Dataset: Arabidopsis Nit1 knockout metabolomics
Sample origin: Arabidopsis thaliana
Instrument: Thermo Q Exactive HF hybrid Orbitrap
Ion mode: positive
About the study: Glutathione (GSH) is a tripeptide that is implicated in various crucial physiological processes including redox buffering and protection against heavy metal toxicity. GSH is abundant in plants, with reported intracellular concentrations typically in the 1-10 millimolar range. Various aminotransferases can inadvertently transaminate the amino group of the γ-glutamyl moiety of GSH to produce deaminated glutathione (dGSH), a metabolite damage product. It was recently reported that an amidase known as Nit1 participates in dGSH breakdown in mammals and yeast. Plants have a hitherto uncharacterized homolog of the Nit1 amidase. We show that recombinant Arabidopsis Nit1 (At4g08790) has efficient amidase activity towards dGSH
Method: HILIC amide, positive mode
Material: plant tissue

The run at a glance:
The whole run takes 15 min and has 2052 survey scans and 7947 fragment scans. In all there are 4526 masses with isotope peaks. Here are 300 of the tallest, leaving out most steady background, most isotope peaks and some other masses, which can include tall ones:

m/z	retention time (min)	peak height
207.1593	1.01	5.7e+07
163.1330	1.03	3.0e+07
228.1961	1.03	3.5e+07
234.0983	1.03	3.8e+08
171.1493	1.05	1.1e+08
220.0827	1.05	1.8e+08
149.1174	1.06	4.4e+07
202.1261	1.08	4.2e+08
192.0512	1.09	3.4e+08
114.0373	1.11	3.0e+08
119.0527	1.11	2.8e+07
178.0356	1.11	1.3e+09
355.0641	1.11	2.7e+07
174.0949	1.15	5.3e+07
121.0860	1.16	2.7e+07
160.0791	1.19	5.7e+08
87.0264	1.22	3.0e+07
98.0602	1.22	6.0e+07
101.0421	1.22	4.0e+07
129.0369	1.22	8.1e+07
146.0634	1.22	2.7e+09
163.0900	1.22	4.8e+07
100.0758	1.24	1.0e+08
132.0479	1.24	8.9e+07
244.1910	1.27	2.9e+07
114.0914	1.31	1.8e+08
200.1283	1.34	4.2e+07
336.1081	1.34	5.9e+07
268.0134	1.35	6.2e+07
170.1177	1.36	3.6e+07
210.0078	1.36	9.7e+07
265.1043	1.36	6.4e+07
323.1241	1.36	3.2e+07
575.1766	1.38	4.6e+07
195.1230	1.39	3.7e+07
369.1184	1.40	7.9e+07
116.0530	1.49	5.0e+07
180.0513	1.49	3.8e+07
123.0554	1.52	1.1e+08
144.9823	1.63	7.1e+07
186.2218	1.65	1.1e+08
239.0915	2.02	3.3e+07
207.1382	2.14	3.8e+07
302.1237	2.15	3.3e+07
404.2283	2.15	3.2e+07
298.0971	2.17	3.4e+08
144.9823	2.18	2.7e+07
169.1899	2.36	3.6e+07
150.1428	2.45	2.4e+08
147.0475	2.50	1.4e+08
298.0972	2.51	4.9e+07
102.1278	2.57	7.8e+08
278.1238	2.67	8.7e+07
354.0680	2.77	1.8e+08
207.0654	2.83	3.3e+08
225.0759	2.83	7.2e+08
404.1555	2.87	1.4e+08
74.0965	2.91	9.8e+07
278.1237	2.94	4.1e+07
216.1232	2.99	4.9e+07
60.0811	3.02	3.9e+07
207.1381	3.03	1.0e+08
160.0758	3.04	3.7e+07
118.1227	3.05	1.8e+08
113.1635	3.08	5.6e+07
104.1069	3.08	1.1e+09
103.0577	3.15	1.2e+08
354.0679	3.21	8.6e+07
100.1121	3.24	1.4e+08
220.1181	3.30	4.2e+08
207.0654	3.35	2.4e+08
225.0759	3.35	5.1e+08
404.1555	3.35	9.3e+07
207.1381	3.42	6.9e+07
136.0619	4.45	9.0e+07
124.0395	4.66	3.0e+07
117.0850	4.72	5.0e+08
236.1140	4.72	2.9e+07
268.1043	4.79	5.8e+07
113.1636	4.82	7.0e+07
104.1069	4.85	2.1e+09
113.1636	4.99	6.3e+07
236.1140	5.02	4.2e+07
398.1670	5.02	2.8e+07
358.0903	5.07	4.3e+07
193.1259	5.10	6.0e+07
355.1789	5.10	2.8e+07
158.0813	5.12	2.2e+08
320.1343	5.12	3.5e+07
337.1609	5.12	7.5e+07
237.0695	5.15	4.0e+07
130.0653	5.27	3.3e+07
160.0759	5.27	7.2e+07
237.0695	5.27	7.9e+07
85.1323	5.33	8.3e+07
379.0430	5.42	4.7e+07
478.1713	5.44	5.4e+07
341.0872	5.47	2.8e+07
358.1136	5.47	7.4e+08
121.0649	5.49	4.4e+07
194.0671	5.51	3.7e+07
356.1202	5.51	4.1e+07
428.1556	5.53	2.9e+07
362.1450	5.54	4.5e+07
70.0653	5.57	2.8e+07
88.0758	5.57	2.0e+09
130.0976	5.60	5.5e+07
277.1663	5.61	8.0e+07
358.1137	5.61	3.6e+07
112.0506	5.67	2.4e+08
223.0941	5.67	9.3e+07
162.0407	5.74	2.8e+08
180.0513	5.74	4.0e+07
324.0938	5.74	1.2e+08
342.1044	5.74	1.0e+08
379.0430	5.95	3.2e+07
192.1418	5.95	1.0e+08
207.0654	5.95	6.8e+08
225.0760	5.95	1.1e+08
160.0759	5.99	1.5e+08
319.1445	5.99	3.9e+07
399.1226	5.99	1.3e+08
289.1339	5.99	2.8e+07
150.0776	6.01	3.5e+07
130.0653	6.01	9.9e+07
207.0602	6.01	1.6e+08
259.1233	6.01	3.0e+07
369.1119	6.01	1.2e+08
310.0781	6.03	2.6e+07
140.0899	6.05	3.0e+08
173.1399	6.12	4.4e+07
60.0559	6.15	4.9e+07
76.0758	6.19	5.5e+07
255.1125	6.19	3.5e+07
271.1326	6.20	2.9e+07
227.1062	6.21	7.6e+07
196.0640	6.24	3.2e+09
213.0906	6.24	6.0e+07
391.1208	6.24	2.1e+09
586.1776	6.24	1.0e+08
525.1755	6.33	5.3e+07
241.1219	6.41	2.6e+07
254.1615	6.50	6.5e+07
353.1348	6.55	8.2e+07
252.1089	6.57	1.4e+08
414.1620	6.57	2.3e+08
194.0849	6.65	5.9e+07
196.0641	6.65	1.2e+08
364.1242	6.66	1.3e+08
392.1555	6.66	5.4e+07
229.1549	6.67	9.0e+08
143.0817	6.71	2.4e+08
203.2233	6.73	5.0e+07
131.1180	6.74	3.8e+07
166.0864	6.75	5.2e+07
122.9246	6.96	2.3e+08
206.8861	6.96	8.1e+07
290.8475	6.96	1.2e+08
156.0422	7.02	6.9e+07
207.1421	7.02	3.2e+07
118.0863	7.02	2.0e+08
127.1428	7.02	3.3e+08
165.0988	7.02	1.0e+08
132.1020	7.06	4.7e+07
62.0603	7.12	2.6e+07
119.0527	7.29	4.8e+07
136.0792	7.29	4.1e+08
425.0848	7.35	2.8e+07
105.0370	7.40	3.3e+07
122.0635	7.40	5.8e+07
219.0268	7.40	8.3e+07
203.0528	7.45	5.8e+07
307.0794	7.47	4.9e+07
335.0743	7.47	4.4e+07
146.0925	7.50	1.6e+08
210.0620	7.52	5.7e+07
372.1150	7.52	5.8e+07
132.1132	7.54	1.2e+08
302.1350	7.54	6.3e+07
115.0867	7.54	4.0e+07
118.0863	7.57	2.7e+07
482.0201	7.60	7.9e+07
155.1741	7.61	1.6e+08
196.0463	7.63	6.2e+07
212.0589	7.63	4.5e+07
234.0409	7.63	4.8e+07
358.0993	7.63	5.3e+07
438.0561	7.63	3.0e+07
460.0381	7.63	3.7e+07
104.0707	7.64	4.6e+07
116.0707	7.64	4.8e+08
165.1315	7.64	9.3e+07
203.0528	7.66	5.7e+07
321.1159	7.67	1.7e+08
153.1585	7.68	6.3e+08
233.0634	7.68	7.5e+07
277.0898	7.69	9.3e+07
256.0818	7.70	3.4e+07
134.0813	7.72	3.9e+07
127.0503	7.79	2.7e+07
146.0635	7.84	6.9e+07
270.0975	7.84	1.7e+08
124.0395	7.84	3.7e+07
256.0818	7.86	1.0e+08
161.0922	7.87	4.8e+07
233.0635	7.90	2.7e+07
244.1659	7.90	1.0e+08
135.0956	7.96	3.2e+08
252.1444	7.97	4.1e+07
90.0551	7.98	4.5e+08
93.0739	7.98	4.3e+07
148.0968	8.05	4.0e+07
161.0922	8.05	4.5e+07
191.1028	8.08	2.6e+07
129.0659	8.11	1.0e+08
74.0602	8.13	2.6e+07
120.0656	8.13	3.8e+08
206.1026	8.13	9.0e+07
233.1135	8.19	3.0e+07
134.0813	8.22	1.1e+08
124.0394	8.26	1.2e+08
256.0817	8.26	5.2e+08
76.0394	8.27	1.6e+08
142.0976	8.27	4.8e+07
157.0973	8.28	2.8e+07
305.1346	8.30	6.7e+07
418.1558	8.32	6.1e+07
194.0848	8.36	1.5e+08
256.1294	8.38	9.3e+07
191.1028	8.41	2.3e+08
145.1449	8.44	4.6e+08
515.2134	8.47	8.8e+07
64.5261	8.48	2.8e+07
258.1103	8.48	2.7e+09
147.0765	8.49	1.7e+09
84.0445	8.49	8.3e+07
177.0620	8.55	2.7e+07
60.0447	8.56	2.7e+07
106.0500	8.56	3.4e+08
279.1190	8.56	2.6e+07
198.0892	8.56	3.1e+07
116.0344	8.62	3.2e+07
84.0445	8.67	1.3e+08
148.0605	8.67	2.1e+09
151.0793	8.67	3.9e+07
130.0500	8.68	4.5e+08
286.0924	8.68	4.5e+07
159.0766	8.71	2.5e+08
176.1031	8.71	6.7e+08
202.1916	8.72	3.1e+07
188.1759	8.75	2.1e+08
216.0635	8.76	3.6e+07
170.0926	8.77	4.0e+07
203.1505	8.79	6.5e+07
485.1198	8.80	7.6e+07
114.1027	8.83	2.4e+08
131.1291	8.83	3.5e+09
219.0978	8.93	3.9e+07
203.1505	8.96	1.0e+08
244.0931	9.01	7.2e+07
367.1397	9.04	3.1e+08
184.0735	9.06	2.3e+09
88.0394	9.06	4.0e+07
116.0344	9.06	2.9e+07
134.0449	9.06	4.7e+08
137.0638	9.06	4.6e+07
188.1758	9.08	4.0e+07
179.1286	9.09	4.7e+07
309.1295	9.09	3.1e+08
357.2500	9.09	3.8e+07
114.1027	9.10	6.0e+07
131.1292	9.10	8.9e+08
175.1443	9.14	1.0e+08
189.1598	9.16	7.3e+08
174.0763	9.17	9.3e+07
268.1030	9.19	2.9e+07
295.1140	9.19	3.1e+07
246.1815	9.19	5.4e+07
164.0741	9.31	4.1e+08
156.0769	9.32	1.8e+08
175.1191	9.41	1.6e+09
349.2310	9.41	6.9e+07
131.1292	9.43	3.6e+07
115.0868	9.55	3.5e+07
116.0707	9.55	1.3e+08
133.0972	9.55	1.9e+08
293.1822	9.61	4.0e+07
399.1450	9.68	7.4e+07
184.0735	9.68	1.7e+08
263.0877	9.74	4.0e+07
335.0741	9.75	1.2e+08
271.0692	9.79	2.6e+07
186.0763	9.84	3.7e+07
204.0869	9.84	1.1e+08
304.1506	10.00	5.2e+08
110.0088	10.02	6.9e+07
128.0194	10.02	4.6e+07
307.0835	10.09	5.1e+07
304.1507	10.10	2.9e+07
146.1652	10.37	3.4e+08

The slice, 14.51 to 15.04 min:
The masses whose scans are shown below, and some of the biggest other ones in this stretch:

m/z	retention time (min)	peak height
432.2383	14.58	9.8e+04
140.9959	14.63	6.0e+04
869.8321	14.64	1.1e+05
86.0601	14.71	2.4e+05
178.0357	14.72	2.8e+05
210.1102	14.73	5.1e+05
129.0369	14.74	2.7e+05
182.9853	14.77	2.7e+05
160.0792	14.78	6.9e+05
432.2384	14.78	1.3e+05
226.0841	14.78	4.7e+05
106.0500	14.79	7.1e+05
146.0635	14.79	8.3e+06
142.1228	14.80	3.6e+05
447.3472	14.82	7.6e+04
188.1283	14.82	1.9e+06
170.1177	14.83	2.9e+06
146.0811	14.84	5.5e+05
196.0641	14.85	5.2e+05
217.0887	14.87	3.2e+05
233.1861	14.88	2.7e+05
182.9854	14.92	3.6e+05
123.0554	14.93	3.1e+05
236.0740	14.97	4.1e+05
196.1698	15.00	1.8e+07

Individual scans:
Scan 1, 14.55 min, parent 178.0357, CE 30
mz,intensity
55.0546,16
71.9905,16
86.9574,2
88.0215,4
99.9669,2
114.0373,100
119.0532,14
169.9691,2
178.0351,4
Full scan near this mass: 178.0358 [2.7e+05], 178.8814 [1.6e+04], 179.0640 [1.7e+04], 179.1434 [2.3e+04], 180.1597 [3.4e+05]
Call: sulforaphane, C[S+]([O-])CCCCN=C=S or a close isomer (C6H11NOS2, [M+H]+). Likely class: Sulfoxides.
Structure candidates for C6H11NOS2 [M+H]+, most likely first: sulforaphane, C[S+]([O-])CCCCN=C=S 47% | not listed 53%

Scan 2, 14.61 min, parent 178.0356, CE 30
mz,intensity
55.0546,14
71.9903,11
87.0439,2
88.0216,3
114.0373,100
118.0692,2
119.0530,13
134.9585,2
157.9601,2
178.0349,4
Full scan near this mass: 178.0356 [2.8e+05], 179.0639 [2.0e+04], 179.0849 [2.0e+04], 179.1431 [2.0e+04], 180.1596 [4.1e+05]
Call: sulforaphane, C6H11NOS2, [M+H]+, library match (level 2). SMILES CS(=O)CCCCN=C=S. (Organosulfur compounds / Sulfoxides)

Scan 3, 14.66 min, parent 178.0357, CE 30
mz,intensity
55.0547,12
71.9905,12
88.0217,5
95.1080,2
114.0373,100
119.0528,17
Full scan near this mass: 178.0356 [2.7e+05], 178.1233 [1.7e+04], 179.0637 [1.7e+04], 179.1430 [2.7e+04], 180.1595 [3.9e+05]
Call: sulforaphane, C[S+]([O-])CCCCN=C=S or a close isomer (C6H11NOS2, [M+H]+). Likely class: Sulfoxides.
Structure candidates for C6H11NOS2 [M+H]+, most likely first: sulforaphane, C[S+]([O-])CCCCN=C=S 47% | not listed 53%

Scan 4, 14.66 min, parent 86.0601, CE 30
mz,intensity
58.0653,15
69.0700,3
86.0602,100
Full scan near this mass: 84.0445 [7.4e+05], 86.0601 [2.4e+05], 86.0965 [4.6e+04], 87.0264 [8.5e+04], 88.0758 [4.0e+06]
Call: Composition C4H8NO+; not identified further.
Structure candidates for C4H8NO [M]+, most likely first: 1,1-dimethylaziridin-1-ium-2-one, C[N+]1(C)CC1=O 10% | not listed 90%

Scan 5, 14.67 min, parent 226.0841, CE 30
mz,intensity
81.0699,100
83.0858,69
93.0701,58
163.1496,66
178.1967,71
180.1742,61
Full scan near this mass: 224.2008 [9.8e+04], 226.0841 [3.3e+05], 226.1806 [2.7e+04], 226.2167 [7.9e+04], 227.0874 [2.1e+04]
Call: C9H17KNO3+; most likely C9H17NO3 as [M+K]+. No structure assigned. Likely class: Fatty Acyls. This ion alone may not settle the call.

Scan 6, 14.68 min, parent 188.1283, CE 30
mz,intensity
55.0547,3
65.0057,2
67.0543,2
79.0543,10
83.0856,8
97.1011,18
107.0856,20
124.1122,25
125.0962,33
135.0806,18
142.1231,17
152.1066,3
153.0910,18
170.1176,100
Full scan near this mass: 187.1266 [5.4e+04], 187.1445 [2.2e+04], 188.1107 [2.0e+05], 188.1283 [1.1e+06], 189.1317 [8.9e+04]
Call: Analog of Azelaic acid (O=C(O)CCCCCCCC(=O)O); mass difference -0.9840, +HN -O. So [M+H]+ of C9H17NO3. Treat the relationship as a lead only.

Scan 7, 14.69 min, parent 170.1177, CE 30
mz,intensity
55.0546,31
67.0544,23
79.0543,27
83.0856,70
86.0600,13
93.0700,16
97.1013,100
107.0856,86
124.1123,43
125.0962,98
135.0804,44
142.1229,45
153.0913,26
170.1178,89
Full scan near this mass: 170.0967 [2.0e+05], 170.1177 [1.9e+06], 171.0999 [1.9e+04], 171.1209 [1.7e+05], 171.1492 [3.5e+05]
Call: Composition C9H16NO2+; not identified further.

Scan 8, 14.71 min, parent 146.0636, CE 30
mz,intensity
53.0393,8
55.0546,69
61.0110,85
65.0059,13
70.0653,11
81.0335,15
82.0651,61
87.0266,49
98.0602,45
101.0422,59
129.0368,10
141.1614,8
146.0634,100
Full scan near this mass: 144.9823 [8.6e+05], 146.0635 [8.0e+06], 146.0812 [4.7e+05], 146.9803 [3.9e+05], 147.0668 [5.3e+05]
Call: Composition C6H12NOS+; not identified further. Likely class: Sulfoxides.

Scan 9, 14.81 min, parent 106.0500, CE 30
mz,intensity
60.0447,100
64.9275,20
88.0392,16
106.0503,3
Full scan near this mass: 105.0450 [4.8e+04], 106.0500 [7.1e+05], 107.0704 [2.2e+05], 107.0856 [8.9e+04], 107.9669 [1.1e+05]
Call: Mass differences fit H2O to 88.0392, CH2O2 to 60.0447. [M+H]+ of C3H7NO3; best candidate, uncertain: SERINE, NC(CO)C(=O)O. Likely class: Carboxylic acids and derivatives.
Structure candidates for C3H7NO3 [M+H]+, most likely first: SERINE, NC(CO)C(=O)O 62% | not listed 38%

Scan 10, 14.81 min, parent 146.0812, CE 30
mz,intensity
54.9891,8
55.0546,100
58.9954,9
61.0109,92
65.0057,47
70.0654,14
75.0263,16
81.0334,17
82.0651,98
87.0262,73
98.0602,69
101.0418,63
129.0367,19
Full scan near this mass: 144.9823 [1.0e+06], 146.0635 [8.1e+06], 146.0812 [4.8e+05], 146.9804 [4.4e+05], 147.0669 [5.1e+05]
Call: Mass differences fit CH2O2 + H2O to 82.0651. Tentatively N-Isobutyrylglycine, CC(C)C(=O)NCC(=O)O or a related isomer (C6H11NO3, [M+H]+). The spectrum may be mixed.

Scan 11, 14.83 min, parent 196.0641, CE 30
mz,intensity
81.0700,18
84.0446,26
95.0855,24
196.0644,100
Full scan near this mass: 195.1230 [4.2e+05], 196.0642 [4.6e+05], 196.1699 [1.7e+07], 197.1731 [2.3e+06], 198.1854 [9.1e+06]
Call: C6H14NO4S+; most likely C6H13NO4S as [M+H]+. No structure assigned. A better scan would help confirm this. The spectrum may be mixed.
Structure candidates for C6H13NO4S [M+H]+, most likely first: MES, O=S(=O)(O)CCN1CCOCC1 10% | not listed 90%

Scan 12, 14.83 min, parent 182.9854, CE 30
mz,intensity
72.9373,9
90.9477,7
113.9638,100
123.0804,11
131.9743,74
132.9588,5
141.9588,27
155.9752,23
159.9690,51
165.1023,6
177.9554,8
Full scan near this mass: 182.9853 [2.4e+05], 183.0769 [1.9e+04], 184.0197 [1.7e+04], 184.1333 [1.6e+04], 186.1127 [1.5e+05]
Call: Likely inorganic or metal-containing ion.

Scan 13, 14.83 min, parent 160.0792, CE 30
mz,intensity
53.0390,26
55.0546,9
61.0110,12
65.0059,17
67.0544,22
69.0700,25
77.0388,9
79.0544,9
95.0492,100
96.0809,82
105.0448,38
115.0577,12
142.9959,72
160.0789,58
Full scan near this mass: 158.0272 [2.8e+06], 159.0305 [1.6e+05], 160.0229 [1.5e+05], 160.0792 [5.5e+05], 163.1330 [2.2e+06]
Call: Mass differences fit CH3NO to 115.0577. [M+H]+ of C7H13NOS; best candidate, uncertain: 6-methylsulfinylhexanenitrile, C[S+]([O-])CCCCCC#N.
Structure candidates for C7H13NOS [M+H]+, most likely first: 6-methylsulfinylhexanenitrile, C[S+]([O-])CCCCCC#N 52% | 6-(methylthio)hexanenitrile oxide, CSCCCCCC#[N+][O-] 7% | not listed 41%

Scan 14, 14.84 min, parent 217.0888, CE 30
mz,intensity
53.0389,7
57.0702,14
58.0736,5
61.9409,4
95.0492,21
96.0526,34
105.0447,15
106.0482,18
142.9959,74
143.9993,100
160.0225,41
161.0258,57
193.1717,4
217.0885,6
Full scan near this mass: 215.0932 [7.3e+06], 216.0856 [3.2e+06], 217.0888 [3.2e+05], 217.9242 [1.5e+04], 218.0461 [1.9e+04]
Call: Reads as magnesium adduct ion (MgC4H16N3O4Na+).

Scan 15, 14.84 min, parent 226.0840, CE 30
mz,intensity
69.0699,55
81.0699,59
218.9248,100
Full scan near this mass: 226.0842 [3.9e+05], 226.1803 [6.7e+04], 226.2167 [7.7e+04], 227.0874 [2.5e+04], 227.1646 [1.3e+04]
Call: C9H17KNO3+; most likely C9H17NO3 as [M+K]+. No structure assigned. Likely class: Fatty Acyls. This ion alone may not settle the call.

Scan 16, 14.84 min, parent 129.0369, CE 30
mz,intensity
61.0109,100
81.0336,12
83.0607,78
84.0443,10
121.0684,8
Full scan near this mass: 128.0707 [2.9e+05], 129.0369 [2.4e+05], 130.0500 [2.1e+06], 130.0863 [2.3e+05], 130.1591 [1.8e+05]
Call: [M+H]+ of C6H8OS; best candidate, uncertain: Furfuryl methyl sulfide, CSCc1ccco1. The spectrum may be mixed.
Structure candidates for C6H8OS [M+H]+, most likely first: Furfuryl methyl sulfide, CSCc1ccco1 64% | not listed 36%

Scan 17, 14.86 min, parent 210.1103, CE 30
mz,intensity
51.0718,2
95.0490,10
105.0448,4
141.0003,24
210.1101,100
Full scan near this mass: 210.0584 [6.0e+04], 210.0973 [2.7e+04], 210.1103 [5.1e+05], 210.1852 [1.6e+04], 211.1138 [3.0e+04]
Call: Composition C9H17NNaO3+; not identified further. This ion alone may not settle the call.

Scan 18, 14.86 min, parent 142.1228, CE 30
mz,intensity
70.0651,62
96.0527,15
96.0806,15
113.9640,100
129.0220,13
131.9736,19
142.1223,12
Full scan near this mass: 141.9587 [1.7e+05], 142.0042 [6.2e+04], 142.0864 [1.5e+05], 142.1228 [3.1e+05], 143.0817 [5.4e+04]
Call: Tentative composition C8H16NO+. Some main peaks are unassigned, so the spectrum may be mixed. The spectrum may be mixed.

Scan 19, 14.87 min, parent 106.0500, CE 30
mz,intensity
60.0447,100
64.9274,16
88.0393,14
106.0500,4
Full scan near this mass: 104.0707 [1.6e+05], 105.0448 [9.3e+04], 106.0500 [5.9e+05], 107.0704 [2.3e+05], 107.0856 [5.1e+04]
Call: Mass differences fit H2O to 88.0393, CH2O2 to 60.0447. [M+H]+ of C3H7NO3; best candidate, uncertain: SERINE, NC(CO)C(=O)O. Likely class: Carboxylic acids and derivatives.
Structure candidates for C3H7NO3 [M+H]+, most likely first: SERINE, NC(CO)C(=O)O 62% | not listed 38%

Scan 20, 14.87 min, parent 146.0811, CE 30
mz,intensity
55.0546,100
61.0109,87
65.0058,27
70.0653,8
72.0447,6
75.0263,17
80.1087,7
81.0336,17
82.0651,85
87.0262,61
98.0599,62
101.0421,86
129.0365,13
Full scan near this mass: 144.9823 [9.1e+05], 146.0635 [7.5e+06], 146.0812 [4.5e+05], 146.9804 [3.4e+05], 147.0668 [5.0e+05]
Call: Mass differences fit CH2O2 + H2O to 82.0651. Tentatively N-Isobutyrylglycine, CC(C)C(=O)NCC(=O)O or a related isomer (C6H11NO3, [M+H]+). The spectrum may be mixed.

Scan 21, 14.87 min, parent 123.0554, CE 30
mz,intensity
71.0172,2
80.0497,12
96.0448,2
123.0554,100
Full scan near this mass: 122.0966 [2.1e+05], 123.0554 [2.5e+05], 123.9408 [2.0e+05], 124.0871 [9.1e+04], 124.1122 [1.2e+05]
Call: Mass differences fit HCN to 96.0448, HNCO to 80.0497. [M+H]+ of C6H6N2O; best candidate, uncertain: Nicotinamide, NC(=O)c1cccnc1.
Structure candidates for C6H6N2O [M+H]+, most likely first: Nicotinamide, NC(=O)c1cccnc1 60% | Isonicotinamide, NC(=O)c1ccncc1 13% | not listed 27%

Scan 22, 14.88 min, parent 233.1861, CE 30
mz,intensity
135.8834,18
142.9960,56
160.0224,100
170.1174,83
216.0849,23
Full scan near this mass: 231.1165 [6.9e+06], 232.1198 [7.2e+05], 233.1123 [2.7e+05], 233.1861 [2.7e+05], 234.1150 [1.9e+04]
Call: Tentative composition C11H25N2O3+. Some main peaks are unassigned, so the spectrum may be mixed.

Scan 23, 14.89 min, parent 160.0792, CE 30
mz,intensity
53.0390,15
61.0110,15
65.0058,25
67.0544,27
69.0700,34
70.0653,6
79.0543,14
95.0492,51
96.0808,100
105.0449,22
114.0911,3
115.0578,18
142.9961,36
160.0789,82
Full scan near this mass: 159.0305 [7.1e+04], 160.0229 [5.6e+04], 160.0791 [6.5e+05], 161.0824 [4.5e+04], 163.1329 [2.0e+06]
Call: Mass differences fit CH3NO to 115.0578. [M+H]+ of C7H13NOS; best candidate, uncertain: 6-methylsulfinylhexanenitrile, C[S+]([O-])CCCCCC#N.
Structure candidates for C7H13NOS [M+H]+, most likely first: 6-methylsulfinylhexanenitrile, C[S+]([O-])CCCCCC#N 52% | 6-(methylthio)hexanenitrile oxide, CSCCCCCC#[N+][O-] 7% | not listed 41%

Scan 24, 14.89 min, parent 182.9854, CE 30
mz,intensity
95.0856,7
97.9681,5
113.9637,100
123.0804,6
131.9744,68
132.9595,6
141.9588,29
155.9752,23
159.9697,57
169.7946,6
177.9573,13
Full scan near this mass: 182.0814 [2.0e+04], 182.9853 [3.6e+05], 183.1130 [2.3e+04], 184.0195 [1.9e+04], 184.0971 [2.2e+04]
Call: Likely inorganic or metal-containing ion.

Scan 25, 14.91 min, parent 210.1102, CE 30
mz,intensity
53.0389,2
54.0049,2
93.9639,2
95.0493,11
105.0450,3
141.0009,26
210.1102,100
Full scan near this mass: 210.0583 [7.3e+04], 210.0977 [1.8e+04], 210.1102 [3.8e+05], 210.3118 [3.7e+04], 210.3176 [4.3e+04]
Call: Composition C9H17NNaO3+; not identified further. This ion alone may not settle the call.

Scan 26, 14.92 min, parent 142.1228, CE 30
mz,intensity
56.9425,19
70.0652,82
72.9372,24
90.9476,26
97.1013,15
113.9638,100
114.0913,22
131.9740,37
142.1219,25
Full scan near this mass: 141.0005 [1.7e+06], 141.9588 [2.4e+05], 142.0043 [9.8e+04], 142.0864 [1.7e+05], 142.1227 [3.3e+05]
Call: Composition C8H16NO+; not identified further. May be an in-source fragment. The spectrum may be mixed.

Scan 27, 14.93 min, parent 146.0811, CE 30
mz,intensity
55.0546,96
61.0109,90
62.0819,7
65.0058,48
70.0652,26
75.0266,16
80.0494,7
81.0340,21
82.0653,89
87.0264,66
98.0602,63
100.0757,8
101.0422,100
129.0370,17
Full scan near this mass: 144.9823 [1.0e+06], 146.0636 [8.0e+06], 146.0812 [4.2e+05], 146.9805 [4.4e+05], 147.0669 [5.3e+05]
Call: Mass differences fit CH2O2 + H2O to 82.0653. Composition C6H12NO3+; not identified further. The spectrum may be mixed.

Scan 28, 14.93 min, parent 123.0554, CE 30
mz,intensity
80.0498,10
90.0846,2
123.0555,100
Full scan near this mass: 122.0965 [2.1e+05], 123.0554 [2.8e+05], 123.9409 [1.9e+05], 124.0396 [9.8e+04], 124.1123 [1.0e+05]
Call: Mass differences fit HNCO to 80.0498. [M+H]+ of C6H6N2O, probably Nicotinamide, NC(=O)c1cccnc1. Likely class: Pyridines and derivatives. A better scan would help confirm this.
Structure candidates for C6H6N2O [M+H]+, most likely first: Nicotinamide, NC(=O)c1cccnc1 86% | Isonicotinamide, NC(=O)c1ccncc1 4% | not listed 10%

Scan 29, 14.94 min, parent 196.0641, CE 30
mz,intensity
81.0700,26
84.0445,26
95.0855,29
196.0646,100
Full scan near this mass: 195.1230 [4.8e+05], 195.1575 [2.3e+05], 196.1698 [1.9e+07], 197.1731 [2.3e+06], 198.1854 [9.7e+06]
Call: C6H14NO4S+; most likely C6H13NO4S as [M+H]+. No structure assigned. A better scan would help confirm this. The spectrum may be mixed.
Structure candidates for C6H13NO4S [M+H]+, most likely first: MES, O=S(=O)(O)CCN1CCOCC1 10% | not listed 90%

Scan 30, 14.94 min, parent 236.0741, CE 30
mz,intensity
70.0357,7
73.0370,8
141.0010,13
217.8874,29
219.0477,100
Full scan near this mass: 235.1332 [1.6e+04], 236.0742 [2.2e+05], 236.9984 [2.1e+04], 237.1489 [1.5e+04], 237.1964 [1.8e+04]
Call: Mass differences fit NH3 to 219.0477. Tentative composition C12H14NO2S+.

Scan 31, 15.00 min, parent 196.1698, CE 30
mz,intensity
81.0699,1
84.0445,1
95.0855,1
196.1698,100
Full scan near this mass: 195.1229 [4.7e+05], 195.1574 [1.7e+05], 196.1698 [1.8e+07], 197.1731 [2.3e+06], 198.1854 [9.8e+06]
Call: Composition C12H22NO+; not identified further.

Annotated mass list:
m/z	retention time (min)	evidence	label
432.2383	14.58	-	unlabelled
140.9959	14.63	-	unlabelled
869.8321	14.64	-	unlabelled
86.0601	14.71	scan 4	C4H8NO+
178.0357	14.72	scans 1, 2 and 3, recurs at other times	sulforaphane or an isomer, C6H11NOS2 [M+H]+ (perhaps background, or a peak's tail)
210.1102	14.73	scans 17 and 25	probably C9H17NNaO3+
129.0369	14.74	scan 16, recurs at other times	tentatively Furfuryl methyl sulfide, C6H8OS [M+H]+ (the spectrum may be mixed) (perhaps background, or a peak's tail)
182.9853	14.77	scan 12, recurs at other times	probably an inorganic or metal-containing ion (perhaps background, or a peak's tail)
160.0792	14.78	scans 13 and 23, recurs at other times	tentatively 6-methylsulfinylhexanenitrile, C7H13NOS [M+H]+ (perhaps background, or a peak's tail)
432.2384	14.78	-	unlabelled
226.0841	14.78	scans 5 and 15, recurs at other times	probably C9H17NO3 [M+K]+ (perhaps background, or a peak's tail)
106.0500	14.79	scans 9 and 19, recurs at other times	tentatively SERINE, C3H7NO3 [M+H]+ (perhaps background, or a peak's tail)
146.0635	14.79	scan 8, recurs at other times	C6H12NOS+ (perhaps background, or a peak's tail)
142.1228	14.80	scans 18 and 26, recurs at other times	tentatively C8H16NO+ (the spectrum may be mixed) (perhaps background, or a peak's tail)
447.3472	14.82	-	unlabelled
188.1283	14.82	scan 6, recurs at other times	probably C9H17NO3 [M+H]+ (perhaps background, or a peak's tail)
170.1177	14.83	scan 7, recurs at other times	C9H16NO2+ (perhaps background, or a peak's tail)
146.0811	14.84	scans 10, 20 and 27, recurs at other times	tentatively N-Isobutyrylglycine or an isomer, C6H11NO3 [M+H]+ (the spectrum may be mixed) (perhaps background, or a peak's tail)
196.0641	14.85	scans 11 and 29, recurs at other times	probably C6H13NO4S [M+H]+ (the spectrum may be mixed) (perhaps background, or a peak's tail)
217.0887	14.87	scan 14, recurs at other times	probably a magnesium adduct ion (perhaps background, or a peak's tail)
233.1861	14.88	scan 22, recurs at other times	tentatively C11H25N2O3+ (the spectrum may be mixed) (perhaps background, or a peak's tail)
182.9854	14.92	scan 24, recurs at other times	probably an inorganic or metal-containing ion (perhaps background, or a peak's tail)
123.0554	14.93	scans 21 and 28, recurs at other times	likely Nicotinamide, C6H6N2O [M+H]+ (perhaps background, or a peak's tail)
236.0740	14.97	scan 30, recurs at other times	tentatively C12H14NO2S+ (perhaps background, or a peak's tail)
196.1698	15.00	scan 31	C12H22NO+